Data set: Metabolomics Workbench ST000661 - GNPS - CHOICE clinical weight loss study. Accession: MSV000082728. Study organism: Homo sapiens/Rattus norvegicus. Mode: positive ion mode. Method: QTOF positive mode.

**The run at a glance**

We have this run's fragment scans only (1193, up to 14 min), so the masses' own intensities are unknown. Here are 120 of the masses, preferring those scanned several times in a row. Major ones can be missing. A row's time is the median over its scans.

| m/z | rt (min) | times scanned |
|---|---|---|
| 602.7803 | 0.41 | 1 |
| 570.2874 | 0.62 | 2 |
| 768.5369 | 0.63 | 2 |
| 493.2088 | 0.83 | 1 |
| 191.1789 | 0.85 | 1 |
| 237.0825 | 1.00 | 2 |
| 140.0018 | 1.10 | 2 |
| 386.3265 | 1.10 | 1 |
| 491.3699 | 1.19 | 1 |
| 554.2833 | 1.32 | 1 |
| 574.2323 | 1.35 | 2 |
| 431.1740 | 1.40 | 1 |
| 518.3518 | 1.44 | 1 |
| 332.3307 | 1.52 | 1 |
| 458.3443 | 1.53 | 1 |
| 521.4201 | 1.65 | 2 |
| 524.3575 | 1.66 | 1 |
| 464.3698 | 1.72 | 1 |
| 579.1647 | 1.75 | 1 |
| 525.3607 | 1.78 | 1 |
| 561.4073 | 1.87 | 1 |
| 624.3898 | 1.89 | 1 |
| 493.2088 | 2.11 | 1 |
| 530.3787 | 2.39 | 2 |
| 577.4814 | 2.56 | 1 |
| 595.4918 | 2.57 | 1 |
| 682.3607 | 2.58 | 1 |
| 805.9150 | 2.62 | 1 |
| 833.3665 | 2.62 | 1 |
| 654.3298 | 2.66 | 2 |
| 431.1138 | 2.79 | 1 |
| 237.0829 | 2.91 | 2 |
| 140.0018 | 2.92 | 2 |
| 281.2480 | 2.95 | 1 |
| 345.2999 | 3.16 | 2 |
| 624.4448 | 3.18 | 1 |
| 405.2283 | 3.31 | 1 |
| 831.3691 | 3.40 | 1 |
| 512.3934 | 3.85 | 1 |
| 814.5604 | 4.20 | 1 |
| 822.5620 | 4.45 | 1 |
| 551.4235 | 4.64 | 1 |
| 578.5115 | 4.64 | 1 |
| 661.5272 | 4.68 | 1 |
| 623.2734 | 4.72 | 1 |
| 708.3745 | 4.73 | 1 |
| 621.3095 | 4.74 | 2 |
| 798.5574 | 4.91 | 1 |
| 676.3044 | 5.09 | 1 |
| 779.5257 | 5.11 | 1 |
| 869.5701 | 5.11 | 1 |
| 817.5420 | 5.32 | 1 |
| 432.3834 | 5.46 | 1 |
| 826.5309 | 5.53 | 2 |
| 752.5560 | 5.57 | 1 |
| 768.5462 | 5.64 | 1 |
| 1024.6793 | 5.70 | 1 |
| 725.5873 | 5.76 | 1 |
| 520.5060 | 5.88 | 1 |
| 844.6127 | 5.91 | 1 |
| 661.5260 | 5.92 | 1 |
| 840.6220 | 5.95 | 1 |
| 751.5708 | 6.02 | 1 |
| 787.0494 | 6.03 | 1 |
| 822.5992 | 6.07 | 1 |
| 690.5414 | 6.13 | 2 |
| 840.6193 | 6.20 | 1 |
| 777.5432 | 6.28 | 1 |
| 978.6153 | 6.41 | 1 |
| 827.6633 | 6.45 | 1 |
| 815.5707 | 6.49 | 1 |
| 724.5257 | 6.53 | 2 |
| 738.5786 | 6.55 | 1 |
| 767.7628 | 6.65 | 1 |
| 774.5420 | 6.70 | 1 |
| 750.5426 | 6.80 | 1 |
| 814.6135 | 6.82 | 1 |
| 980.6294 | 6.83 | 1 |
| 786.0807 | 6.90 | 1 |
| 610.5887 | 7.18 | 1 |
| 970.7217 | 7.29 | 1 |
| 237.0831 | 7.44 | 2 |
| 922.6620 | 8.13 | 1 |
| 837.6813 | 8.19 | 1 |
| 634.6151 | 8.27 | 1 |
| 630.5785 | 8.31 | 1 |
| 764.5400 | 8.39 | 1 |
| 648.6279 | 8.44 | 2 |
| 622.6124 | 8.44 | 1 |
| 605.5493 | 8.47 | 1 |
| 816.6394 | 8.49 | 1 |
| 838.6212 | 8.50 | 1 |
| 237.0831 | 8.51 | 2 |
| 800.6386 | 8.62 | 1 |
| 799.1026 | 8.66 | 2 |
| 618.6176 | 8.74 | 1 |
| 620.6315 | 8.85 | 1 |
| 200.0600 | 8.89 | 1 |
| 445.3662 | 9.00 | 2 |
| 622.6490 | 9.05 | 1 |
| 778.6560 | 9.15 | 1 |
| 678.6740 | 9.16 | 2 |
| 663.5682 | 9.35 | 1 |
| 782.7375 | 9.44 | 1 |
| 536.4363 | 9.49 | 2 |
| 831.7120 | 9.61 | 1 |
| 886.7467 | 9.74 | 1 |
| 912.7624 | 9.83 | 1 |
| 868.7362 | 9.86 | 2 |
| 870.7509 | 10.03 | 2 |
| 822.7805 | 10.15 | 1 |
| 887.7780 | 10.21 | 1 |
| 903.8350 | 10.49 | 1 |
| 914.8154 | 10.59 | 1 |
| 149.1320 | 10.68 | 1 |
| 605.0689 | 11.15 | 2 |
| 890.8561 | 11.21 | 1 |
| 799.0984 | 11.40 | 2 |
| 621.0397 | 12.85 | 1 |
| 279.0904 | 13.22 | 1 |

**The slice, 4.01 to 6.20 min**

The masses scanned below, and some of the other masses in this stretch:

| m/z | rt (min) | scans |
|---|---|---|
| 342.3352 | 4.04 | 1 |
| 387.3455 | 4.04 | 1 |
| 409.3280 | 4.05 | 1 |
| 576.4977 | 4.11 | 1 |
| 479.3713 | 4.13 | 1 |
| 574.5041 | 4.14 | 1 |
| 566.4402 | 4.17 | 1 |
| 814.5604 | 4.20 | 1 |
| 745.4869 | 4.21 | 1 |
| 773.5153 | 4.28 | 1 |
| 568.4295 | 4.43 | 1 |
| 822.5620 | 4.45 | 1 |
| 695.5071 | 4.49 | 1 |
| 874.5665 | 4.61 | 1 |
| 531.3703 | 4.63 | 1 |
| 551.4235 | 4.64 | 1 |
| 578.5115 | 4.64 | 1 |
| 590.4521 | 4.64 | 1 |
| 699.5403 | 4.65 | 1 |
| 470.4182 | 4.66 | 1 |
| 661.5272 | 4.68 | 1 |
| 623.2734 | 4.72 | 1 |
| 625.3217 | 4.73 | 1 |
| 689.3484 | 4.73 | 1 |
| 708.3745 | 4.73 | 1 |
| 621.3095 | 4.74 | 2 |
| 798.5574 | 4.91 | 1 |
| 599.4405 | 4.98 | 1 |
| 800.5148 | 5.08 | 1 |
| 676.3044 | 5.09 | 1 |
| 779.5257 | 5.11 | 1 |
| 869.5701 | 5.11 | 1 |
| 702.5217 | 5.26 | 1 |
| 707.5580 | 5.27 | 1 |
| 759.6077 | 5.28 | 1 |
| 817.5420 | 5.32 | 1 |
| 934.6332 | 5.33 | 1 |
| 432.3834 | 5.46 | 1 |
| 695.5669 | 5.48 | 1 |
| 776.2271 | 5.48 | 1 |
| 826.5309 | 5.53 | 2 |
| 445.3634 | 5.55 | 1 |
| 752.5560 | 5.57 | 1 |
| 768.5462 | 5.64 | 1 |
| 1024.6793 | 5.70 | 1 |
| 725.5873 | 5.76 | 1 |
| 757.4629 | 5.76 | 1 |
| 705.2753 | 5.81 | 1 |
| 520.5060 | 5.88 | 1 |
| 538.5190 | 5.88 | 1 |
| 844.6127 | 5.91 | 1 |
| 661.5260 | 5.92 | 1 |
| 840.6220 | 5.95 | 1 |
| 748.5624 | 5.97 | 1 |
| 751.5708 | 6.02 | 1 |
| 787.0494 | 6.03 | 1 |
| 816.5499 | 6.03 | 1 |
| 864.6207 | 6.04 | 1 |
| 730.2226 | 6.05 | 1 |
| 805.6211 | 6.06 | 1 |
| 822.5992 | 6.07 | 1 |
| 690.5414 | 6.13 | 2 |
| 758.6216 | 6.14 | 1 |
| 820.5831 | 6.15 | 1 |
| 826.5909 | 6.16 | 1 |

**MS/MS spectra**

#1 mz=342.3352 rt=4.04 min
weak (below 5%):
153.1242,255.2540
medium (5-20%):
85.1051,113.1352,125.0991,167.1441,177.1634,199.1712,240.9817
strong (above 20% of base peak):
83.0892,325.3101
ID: Ion formula probably C21H44NO2+.
Assigned peaks: 167.1441 C11H19O+; 177.1634 C13H21+; 325.3101 C21H41O2+ (NH3 lost)

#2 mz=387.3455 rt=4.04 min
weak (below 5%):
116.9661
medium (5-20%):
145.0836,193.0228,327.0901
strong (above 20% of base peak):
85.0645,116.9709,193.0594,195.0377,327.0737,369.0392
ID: Ion formula probably C23H47O4+. Much of the strong signal is not assigned to this ion.

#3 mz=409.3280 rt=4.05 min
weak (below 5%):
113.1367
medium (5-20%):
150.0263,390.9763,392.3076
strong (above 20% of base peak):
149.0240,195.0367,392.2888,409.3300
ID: Ion formula probably C23H46NaO4+. This ion alone may not settle the call.

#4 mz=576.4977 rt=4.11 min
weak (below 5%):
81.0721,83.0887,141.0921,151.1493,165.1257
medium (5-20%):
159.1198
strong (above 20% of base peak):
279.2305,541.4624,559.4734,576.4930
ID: Likely formula C36H62O4 ([M+NH4]+, ion C36H66NO4+).
Assigned peaks: 279.2305 C18H31O2+; 541.4624 C36H61O3+ (H2O + NH3 lost); 559.4734 C36H63O4+ (NH3 lost); 576.4930 precursor

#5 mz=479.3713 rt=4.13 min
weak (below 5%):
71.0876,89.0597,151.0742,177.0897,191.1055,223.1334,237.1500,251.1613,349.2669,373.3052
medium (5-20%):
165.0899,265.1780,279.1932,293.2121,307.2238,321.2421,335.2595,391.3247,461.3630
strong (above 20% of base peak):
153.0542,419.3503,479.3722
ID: Likely formula C29H50O5 ([M+H]+, ion C29H51O5+).
Assigned peaks: 153.0542 C8H9O3+; 223.1334 C13H19O3+; 237.1500 C14H21O3+; 293.2121 C18H29O3+; 321.2421 C20H33O3+; 335.2595 C21H35O3+; 419.3503 C27H47O3+ (C2H4O2 lost); 461.3630 C29H49O4+ (H2O lost); 479.3722 precursor

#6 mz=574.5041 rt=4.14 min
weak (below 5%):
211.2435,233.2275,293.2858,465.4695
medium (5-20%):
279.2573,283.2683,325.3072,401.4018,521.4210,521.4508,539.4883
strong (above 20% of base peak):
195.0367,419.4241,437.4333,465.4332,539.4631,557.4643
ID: Ion formula probably C33H68NO6+. This scan alone may not settle the call.

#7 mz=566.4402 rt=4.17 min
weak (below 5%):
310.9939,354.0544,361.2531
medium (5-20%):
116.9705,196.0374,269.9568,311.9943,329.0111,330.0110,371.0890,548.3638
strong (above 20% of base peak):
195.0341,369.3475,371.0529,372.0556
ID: Ion formula probably C33H60NO6+. This scan alone may not settle the call. Much of the strong signal is not assigned to this ion.

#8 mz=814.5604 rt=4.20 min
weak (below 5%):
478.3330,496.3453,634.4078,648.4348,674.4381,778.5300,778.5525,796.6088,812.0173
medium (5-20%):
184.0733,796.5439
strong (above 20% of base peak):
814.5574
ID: Likely the lipid PC 36:4;O2 (C44H80NO10P, [M+H]+). This scan alone may not settle the call.
Assigned peaks: 184.0733 C5H15NO4P+; 634.4078 C32H61NO9P+; 674.4381 C35H65NO9P+; 814.5574 precursor

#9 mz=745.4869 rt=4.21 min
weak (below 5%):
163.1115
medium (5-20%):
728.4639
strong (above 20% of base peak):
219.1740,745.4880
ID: Tentatively CC(C)(C)c1cc(Cn2c(=O)n(Cc3cc(C(C)(C)C)c(O)c(C(C)(C)C)c3)c(=O)n(Cc3cc(C(C)(C)C)c(O)c(C(C)(C)C)c3)c2=O)ccc1O (C44H61N3O6, [M+NH4]+). Likely class: Benzene and substituted derivatives.
Assigned peaks: 163.1115 C11H15O+; 219.1740 C15H23O+; 728.4639 C44H62N3O6+ (NH3 lost); 745.4880 precursor
Ranked candidates for C44H61N3O6 [M+NH4]+: CC(C)(C)c1cc(Cn2c(=O)n(Cc3cc(C(C)(C)C)c(O)c(C(C)(C)C)c3)c(=O)n(Cc3cc(C(C)(C)C)c(O)c(C(C)(C)C)c3)c2=O)ccc1O (0.67); other (0.33)

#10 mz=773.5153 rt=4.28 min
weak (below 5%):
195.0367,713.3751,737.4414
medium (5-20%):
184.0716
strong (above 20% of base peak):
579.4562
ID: Ion formula probably C41H75NO10P+. What was isolated is the M+1 isotope of that ion.

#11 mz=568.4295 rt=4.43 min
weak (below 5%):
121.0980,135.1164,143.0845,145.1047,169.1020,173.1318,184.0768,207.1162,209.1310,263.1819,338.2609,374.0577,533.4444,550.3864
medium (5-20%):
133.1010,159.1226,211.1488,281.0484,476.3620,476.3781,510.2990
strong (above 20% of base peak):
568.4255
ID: Small ions: 173.1318 C13H17+, 169.1020 C13H13+, 135.1164 C10H15+, 133.1010 C10H13+.

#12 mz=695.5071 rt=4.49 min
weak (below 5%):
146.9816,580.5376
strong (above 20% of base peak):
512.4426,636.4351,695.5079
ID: [M+Na]+ of SM 32:2;O2, C37H73N2O6P.
Assigned peaks: 512.4426 C32H59NNaO2+; 636.4351 C34H64NNaO6P+ (C3H9N lost); 695.5079 precursor

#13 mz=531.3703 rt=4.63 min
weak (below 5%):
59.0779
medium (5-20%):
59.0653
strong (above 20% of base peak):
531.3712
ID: Ion formula probably C31H52N2O3P+. This ion alone may not settle the call.

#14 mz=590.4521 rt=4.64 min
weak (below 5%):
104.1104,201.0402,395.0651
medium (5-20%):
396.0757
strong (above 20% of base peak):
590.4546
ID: Ion formula probably C32H65NO6P+.

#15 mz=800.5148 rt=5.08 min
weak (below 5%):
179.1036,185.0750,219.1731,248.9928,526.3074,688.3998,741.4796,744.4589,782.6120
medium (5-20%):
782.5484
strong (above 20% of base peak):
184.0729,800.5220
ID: Ion formula probably C44H76NNaO8P+. This ion alone may not settle the call.
Assigned peaks: 179.1036 C9H16NaO2+; 219.1731 C13H24NaO+; 526.3074 C29H46NNaO4P+; 744.4589 C40H68NNaO8P+ (C4H8 lost); 800.5220 precursor

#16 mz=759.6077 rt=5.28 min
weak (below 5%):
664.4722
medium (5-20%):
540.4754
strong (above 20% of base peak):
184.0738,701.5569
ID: Formula candidates: C42H83N2O9+ 0.22.

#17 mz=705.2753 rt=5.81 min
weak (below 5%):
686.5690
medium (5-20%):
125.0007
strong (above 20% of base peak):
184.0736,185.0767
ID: Unknown.

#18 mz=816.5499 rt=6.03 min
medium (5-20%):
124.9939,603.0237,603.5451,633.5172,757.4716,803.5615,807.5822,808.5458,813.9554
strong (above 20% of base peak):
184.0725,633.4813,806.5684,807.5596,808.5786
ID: Composition C47H79NO8P+; not identified further. This scan alone may not settle the call.

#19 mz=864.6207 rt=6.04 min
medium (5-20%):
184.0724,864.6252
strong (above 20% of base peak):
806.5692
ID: Ion formula probably C46H88NO13+. What was isolated is the M+2 isotope of that ion.

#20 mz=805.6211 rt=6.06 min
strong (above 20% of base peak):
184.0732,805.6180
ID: Likely formula C47H85N2O6P ([M+H]+, ion C47H86N2O6P+). Likely class: Sphingolipids.
Assigned peaks: 184.0732 C5H15NO4P+; 805.6180 precursor

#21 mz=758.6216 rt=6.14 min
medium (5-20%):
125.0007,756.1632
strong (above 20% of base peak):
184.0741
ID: Likely the lipid SM 38:2;O2 (C43H85N2O6P, [M+H]+). What was isolated is the M+1 isotope of that ion.

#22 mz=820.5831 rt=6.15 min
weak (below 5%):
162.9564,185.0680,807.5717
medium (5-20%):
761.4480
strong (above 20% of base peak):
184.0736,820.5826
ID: Ion formula probably C47H83NO8P+.
Assigned peaks: 184.0736 C5H15NO4P+; 820.5826 precursor

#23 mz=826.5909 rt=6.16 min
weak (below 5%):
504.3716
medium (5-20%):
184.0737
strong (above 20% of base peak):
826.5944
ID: A weak lead: PC 38:4;O, C46H84NO9P, [M+H]+. This scan alone may not settle the call.
Assigned peaks: 184.0737 C5H15NO4P+; 504.3716 C31H53O3P+•; 826.5944 precursor

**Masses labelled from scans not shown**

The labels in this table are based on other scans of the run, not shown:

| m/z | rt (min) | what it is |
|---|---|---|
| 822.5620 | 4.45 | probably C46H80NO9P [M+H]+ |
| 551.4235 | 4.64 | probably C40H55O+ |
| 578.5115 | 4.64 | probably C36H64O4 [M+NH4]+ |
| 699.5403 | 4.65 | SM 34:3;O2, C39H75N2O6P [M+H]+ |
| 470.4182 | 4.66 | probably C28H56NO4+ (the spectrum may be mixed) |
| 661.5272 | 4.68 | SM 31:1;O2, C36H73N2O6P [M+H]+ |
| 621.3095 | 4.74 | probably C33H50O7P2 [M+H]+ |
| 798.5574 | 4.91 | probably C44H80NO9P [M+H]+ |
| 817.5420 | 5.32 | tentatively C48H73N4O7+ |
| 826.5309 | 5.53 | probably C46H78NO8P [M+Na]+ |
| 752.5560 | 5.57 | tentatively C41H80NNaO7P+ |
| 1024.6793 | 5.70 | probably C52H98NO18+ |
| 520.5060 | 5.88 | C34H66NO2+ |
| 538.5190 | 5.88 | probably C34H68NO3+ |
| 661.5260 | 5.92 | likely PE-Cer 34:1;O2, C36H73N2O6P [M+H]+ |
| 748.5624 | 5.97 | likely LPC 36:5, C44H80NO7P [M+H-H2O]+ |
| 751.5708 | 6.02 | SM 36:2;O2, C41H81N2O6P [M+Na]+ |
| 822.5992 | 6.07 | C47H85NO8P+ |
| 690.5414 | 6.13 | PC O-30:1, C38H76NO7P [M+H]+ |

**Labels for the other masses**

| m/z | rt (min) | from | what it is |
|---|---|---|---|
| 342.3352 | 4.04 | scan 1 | tentatively C21H44NO2+ |
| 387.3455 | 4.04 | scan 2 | tentatively C23H47O4+ (the spectrum may be mixed) |
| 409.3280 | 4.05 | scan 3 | tentatively C23H46NaO4+ |
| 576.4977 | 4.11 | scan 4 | probably C36H62O4 [M+NH4]+ |
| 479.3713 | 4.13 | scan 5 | probably C29H50O5 [M+H]+ |
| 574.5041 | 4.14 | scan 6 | tentatively C33H68NO6+ |
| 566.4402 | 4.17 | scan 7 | tentatively C33H60NO6+ (the spectrum may be mixed) |
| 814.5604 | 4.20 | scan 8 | likely PC 36:4;O2, C44H80NO10P [M+H]+ |
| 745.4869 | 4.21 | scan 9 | tentatively CC(C)(C)c1cc(Cn2c(=O)n(Cc3cc(C(C)(C)C)c(O)c(C(C)(C)C)c3)c(=O)n(Cc3cc(C(C)(C)C)c(O)c(C(C)(C)C)c3)c2=O)ccc1O, C44H61N3O6 [M+NH4]+, usually a lab contaminant |
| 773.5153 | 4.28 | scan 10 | perhaps an isotope peak of C41H75NO10P+ |
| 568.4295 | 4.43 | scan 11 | unknown |
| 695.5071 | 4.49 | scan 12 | SM 32:2;O2, C37H73N2O6P [M+Na]+ |
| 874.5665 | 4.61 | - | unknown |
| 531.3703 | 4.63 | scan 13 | tentatively C31H52N2O3P+ |
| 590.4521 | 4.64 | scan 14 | tentatively C32H65NO6P+ |
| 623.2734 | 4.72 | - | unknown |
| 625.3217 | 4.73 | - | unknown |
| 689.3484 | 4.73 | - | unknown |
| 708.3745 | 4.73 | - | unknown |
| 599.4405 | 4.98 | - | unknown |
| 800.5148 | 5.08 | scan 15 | tentatively C44H76NNaO8P+ |
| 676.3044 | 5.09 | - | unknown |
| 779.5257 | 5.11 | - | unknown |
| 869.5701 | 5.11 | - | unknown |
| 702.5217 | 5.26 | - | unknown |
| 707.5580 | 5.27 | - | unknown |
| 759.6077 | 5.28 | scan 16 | unknown |
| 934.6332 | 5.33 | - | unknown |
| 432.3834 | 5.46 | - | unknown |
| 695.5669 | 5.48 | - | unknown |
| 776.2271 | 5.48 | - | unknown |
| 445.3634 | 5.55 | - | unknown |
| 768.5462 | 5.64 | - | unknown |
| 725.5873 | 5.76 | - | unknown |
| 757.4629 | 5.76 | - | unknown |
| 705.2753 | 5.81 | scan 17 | unknown |
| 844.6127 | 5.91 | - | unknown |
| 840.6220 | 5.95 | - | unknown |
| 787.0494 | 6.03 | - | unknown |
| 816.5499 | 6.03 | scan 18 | probably C47H79NO8P+ |
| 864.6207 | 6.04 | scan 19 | perhaps an isotope peak of C46H88NO13+ |
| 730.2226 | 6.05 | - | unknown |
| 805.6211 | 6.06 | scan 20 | probably C47H85N2O6P [M+H]+ |
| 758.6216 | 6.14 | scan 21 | perhaps an isotope peak of C43H86N2O6P+ |
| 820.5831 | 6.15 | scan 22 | tentatively C47H83NO8P+ |
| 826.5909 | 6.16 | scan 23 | tentatively PC 38:4;O, C46H84NO9P [M+H]+ |